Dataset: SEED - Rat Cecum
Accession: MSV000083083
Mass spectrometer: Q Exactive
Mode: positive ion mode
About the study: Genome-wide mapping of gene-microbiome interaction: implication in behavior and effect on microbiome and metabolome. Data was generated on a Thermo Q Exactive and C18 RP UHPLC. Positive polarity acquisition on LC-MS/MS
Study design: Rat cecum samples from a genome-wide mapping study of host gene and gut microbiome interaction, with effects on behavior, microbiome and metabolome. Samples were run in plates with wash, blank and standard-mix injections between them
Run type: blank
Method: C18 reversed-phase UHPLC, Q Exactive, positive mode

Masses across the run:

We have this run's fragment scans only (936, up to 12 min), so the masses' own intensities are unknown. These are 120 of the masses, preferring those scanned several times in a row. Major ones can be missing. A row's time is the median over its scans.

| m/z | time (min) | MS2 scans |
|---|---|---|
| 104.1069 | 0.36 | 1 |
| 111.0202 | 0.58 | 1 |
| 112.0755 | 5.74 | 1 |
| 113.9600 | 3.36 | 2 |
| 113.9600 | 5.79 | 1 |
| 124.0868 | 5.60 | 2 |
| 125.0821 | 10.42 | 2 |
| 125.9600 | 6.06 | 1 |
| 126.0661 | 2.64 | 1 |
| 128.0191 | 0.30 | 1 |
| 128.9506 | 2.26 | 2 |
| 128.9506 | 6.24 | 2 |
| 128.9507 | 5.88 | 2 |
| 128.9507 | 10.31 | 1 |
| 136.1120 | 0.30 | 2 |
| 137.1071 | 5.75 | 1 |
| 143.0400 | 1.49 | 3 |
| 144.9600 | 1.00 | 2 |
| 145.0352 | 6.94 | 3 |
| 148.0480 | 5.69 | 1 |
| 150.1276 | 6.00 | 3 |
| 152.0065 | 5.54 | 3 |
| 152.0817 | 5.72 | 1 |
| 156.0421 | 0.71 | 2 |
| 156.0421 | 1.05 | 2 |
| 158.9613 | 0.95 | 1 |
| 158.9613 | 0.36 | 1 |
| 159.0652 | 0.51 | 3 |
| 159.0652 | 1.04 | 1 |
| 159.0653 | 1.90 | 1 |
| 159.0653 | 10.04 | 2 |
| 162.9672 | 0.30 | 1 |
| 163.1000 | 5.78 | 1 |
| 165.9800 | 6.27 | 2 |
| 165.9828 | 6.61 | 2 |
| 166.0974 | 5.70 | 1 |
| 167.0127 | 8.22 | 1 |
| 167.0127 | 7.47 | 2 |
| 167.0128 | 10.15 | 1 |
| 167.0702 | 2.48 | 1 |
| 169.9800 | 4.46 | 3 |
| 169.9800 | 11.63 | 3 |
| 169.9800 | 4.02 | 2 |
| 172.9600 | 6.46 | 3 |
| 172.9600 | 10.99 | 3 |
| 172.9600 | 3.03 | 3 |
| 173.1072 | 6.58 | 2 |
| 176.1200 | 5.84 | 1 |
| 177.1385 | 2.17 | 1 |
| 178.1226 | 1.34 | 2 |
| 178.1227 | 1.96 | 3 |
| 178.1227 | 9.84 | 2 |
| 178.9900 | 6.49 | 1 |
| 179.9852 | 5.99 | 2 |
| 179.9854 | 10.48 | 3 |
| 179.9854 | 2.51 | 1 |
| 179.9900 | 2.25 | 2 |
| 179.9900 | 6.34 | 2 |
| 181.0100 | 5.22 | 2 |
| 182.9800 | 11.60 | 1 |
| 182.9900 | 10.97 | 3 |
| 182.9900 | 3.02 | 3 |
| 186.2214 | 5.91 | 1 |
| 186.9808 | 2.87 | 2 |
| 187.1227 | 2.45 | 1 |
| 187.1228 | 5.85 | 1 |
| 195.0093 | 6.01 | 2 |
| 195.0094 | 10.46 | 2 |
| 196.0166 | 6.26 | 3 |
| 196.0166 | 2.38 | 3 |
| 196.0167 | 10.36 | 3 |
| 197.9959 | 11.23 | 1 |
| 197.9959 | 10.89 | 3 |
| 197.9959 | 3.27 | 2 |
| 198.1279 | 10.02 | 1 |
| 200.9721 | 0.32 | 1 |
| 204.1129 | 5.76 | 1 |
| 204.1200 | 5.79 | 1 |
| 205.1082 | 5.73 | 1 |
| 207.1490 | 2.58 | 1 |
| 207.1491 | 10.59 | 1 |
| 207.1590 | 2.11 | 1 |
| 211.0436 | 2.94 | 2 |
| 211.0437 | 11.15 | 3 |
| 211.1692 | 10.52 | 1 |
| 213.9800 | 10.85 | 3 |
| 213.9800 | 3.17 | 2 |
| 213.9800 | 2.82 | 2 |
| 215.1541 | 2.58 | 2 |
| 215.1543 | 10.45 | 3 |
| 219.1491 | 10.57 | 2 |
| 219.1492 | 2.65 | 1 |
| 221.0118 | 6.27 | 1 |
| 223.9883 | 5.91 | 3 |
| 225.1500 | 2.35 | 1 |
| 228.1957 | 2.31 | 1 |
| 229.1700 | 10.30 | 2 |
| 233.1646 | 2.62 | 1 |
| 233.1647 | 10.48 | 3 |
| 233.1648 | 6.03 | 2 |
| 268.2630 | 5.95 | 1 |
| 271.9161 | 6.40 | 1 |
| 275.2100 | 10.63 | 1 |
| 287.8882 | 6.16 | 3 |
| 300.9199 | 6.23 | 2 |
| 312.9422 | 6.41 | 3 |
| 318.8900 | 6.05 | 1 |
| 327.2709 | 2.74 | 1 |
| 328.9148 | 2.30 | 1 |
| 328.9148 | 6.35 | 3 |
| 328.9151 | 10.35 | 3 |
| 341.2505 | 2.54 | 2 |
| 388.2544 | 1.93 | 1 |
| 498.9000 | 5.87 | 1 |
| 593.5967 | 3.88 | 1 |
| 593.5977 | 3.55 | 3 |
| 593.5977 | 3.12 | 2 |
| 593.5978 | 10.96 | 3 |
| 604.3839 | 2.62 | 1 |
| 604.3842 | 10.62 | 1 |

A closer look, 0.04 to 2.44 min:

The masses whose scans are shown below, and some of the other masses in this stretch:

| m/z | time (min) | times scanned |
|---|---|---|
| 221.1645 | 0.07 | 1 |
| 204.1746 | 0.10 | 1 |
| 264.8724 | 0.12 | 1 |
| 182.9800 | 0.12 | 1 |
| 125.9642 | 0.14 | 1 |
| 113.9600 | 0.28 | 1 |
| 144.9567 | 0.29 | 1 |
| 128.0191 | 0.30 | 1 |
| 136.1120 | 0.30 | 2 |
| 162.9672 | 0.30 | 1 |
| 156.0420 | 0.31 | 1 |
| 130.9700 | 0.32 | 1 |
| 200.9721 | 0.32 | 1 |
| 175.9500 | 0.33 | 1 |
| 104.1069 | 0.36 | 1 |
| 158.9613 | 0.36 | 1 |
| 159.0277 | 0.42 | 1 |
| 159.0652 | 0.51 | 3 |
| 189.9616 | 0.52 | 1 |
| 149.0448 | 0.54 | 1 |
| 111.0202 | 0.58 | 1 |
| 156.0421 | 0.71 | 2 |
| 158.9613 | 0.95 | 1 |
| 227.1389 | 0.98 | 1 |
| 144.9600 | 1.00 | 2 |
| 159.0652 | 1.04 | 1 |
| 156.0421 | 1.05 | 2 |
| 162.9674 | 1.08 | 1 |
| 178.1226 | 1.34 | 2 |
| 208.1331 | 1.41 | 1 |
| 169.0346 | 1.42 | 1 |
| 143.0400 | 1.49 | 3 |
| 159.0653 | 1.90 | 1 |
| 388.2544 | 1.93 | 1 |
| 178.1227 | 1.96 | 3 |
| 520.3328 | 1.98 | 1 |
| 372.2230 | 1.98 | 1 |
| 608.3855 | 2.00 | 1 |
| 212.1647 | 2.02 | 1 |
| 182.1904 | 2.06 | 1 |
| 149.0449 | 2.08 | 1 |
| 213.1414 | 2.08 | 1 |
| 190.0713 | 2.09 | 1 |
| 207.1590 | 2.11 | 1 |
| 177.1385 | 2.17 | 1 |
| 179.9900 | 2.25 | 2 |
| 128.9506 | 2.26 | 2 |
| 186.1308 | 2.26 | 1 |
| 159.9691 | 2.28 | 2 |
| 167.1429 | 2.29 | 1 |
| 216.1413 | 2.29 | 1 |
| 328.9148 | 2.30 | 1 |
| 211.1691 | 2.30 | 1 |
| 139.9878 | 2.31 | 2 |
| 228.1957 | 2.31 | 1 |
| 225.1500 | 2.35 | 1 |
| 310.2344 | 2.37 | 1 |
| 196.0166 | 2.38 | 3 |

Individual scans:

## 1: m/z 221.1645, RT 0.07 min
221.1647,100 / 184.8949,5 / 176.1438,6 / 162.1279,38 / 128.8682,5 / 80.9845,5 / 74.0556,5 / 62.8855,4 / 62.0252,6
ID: Ion C13H21N2O+, likely [M+H]+ of C13H20N2O; structure open. (p = 0.78).
Fragment ions:
m/z 162.1279 C11H16N+ loss of C2H5NO
m/z 176.1438 C12H18N+ loss of CH3NO
m/z 221.1647 precursor

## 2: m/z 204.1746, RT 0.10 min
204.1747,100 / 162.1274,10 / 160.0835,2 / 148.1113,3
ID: The ion is C14H22N+. (p = 0.99).
Fragment ions:
m/z 148.1113 C10H14N+ loss of C4H8
m/z 162.1274 C11H16N+ loss of C3H6
m/z 204.1747 precursor

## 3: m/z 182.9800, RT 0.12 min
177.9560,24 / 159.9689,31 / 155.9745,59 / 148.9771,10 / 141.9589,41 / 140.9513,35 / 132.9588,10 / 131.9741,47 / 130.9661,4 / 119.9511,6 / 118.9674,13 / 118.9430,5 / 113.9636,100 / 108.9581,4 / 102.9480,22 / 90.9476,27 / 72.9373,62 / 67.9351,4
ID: Reads as inorganic or metal-containing ion. (p = 0.65)

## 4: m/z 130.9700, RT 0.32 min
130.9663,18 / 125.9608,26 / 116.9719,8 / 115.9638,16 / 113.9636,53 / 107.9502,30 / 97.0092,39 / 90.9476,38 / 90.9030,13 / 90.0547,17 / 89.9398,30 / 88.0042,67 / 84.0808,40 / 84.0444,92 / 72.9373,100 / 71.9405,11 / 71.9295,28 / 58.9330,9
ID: Unknown.

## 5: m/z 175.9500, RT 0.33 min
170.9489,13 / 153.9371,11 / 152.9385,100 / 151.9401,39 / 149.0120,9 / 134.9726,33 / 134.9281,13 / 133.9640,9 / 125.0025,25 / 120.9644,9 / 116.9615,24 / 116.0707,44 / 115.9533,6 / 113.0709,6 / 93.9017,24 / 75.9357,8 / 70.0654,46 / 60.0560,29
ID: Reads as inorganic or metal-containing ion. (p = 0.80)

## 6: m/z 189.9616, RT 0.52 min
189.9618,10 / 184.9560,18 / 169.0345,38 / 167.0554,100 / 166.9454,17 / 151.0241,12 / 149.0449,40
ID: Reads as siloxane background ion. (p = 0.95)

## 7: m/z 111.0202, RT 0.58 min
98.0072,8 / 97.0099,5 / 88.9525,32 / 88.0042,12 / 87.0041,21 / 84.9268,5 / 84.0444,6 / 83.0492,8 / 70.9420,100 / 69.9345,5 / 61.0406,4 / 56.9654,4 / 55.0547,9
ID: No annotation.

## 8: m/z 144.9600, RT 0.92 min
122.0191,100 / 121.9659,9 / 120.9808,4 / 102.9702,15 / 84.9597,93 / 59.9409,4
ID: Reads as inorganic or metal-containing ion. (p = 0.80)

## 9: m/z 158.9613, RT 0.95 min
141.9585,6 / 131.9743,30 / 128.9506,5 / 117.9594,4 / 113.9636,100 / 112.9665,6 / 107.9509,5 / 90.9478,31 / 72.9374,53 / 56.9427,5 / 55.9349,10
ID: Reads as salt cluster ion. (p = 0.80)

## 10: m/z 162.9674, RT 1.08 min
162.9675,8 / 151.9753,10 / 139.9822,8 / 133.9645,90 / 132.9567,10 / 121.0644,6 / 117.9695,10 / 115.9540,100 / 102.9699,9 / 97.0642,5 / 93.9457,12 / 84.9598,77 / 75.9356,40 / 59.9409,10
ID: Reads as inorganic or metal-containing ion. (p = 0.80)

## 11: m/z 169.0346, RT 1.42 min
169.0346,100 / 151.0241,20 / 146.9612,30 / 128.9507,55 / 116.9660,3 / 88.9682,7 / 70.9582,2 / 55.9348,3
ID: Reads as inorganic or metal-containing ion. (p = 0.80)

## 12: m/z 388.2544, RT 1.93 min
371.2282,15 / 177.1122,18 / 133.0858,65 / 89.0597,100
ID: [M+NH4]+ of C16H34O9, probably Octaethylene glycol, OCCOCCOCCOCCOCCOCCOCCOCCO. (p = 0.89). Likely class: Organooxygen compounds.
Fragment ions:
m/z 89.0597 C4H9O2+
m/z 133.0858 C6H13O3+
m/z 177.1122 C8H17O4+
m/z 371.2282 C16H35O9+ loss of NH3
Chance of each structure for C16H34O9 [M+NH4]+:
Octaethylene glycol, OCCOCCOCCOCCOCCOCCOCCOCCO 0.89
not listed 0.11

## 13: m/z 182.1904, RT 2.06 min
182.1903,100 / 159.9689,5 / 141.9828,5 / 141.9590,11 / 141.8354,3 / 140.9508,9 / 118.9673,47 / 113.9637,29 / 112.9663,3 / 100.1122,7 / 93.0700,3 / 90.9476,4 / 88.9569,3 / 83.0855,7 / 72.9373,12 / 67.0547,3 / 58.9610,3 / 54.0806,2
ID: The ion is C12H24N+.

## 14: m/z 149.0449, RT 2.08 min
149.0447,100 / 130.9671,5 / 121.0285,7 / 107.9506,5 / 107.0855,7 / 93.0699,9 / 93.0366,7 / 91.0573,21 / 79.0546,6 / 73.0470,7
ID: No annotation.

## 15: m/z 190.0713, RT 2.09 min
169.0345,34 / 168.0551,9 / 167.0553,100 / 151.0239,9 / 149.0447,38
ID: Reads as siloxane background ion. (p = 0.95)

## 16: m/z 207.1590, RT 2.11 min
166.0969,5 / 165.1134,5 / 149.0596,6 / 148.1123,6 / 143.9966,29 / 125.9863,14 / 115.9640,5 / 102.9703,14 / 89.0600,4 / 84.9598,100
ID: Ion formula probably C10H23O4+. This spectrum alone may not be enough to confirm it. Some main peaks are unassigned, so the spectrum may be mixed.

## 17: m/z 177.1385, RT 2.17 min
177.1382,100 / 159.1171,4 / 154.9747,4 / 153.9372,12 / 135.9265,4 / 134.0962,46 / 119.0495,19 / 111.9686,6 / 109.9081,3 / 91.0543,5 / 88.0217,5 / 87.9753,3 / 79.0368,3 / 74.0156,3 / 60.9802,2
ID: The ion is C11H17N2+. This scan alone may not settle the call. (p = 0.98).
Fragment ions:
m/z 91.0543 C7H7+ loss of C4H10N2
m/z 134.0962 C9H12N+ loss of C2H5N
m/z 177.1382 precursor
Chance of each structure for C11H16N2 [M+H]+:
1-methyl-3-phenylpiperazine, CN1CCNC(c2ccccc2)C1 0.14
1-(3-Methylphenyl)piperazine, Cc1cccc(N2CCNCC2)c1 0.09
1-(4-methylphenyl)piperazine, Cc1ccc(N2CCNCC2)cc1 0.03
not listed 0.74

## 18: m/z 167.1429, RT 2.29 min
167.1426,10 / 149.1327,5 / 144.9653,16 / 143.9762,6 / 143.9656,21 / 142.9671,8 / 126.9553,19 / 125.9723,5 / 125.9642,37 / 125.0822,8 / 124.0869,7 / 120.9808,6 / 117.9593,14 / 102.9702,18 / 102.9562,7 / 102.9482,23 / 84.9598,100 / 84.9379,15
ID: Reads as inorganic or metal-containing ion. (p = 0.80)

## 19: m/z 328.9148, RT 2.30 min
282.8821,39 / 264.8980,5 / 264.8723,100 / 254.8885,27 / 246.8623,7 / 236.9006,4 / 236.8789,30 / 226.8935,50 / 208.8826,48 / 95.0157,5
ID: Reads as inorganic or metal-containing ion. (p = 0.80)

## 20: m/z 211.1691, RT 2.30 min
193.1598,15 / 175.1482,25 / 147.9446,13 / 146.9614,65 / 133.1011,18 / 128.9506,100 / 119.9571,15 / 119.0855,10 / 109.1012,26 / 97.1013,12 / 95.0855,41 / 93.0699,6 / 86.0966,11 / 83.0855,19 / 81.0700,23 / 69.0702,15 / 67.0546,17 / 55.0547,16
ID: Precursor loses H2O to 193.1598, 2 H2O to 175.1482.

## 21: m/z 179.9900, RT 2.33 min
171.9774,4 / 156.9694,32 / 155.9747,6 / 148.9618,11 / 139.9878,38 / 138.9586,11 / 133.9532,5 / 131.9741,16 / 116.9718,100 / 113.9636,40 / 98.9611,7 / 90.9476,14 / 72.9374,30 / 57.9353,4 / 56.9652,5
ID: Reads as inorganic or metal-containing ion. (p = 0.80)

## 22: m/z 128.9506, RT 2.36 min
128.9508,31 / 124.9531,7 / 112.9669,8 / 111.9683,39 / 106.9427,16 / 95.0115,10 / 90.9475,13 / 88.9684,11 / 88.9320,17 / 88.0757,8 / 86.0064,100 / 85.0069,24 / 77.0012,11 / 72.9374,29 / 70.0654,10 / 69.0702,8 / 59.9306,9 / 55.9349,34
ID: Reads as inorganic or metal-containing ion. (p = 0.80)

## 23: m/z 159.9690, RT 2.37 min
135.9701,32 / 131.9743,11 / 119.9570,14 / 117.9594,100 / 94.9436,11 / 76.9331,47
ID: Reads as inorganic or metal-containing ion. (p = 0.80)

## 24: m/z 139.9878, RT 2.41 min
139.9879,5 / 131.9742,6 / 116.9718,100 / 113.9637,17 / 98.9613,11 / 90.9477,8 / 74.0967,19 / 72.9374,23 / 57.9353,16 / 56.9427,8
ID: Reads as inorganic or metal-containing ion. (p = 0.80)

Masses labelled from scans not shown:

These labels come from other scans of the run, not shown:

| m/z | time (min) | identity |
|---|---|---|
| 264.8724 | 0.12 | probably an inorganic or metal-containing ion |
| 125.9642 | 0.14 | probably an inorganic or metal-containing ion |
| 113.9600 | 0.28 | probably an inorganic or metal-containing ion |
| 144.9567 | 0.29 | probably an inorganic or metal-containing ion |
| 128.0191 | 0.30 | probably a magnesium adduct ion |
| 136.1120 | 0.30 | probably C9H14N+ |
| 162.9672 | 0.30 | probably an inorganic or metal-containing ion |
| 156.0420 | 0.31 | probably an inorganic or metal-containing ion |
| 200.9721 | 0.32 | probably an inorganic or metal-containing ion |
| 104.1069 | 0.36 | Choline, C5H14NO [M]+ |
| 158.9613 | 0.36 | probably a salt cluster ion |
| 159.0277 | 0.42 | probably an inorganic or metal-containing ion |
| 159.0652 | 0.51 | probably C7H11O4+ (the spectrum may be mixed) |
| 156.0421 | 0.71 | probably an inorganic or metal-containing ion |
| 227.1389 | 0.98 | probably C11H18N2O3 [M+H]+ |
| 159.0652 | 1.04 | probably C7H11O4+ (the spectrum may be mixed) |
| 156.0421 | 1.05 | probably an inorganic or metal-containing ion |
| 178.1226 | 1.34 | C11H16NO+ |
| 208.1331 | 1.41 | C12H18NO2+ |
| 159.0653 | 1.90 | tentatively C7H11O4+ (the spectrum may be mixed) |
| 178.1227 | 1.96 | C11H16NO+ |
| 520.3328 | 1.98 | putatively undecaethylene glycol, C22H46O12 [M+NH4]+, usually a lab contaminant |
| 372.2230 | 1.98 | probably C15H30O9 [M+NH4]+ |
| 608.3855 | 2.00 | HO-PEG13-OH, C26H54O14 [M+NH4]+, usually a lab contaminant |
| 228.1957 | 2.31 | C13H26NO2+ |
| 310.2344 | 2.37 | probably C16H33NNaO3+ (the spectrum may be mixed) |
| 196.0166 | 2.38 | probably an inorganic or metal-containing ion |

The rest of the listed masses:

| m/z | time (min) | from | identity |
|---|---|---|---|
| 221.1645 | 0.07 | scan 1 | probably C13H20N2O [M+H]+ |
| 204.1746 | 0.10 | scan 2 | C14H22N+ |
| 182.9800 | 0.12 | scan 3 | probably an inorganic or metal-containing ion |
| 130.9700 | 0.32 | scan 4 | unknown |
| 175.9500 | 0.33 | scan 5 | probably an inorganic or metal-containing ion |
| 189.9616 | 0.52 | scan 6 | probably a siloxane background ion |
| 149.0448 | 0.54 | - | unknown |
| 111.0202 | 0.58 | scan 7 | unknown |
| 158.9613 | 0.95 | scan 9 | probably a salt cluster ion |
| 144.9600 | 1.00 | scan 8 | probably an inorganic or metal-containing ion |
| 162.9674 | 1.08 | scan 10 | probably an inorganic or metal-containing ion |
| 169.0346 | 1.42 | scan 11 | probably an inorganic or metal-containing ion |
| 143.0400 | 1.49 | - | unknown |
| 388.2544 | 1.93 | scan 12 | likely Octaethylene glycol, C16H34O9 [M+NH4]+, usually a lab contaminant |
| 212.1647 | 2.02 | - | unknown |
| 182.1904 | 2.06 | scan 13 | probably C12H24N+ |
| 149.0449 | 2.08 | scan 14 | unknown |
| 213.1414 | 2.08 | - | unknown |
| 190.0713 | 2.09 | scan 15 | probably a siloxane background ion |
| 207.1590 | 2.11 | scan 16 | tentatively C10H23O4+ (the spectrum may be mixed) |
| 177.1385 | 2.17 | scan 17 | probably C11H17N2+ |
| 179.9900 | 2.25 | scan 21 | probably an inorganic or metal-containing ion |
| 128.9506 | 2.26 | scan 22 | probably an inorganic or metal-containing ion |
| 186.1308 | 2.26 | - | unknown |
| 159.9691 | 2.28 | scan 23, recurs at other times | probably an inorganic or metal-containing ion (perhaps background, or a peak's tail) |
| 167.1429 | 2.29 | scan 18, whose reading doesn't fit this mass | unknown |
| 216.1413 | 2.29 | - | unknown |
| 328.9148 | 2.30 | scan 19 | probably an inorganic or metal-containing ion |
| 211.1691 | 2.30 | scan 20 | unknown |
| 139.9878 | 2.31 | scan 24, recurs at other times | probably an inorganic or metal-containing ion (perhaps background, or a peak's tail) |
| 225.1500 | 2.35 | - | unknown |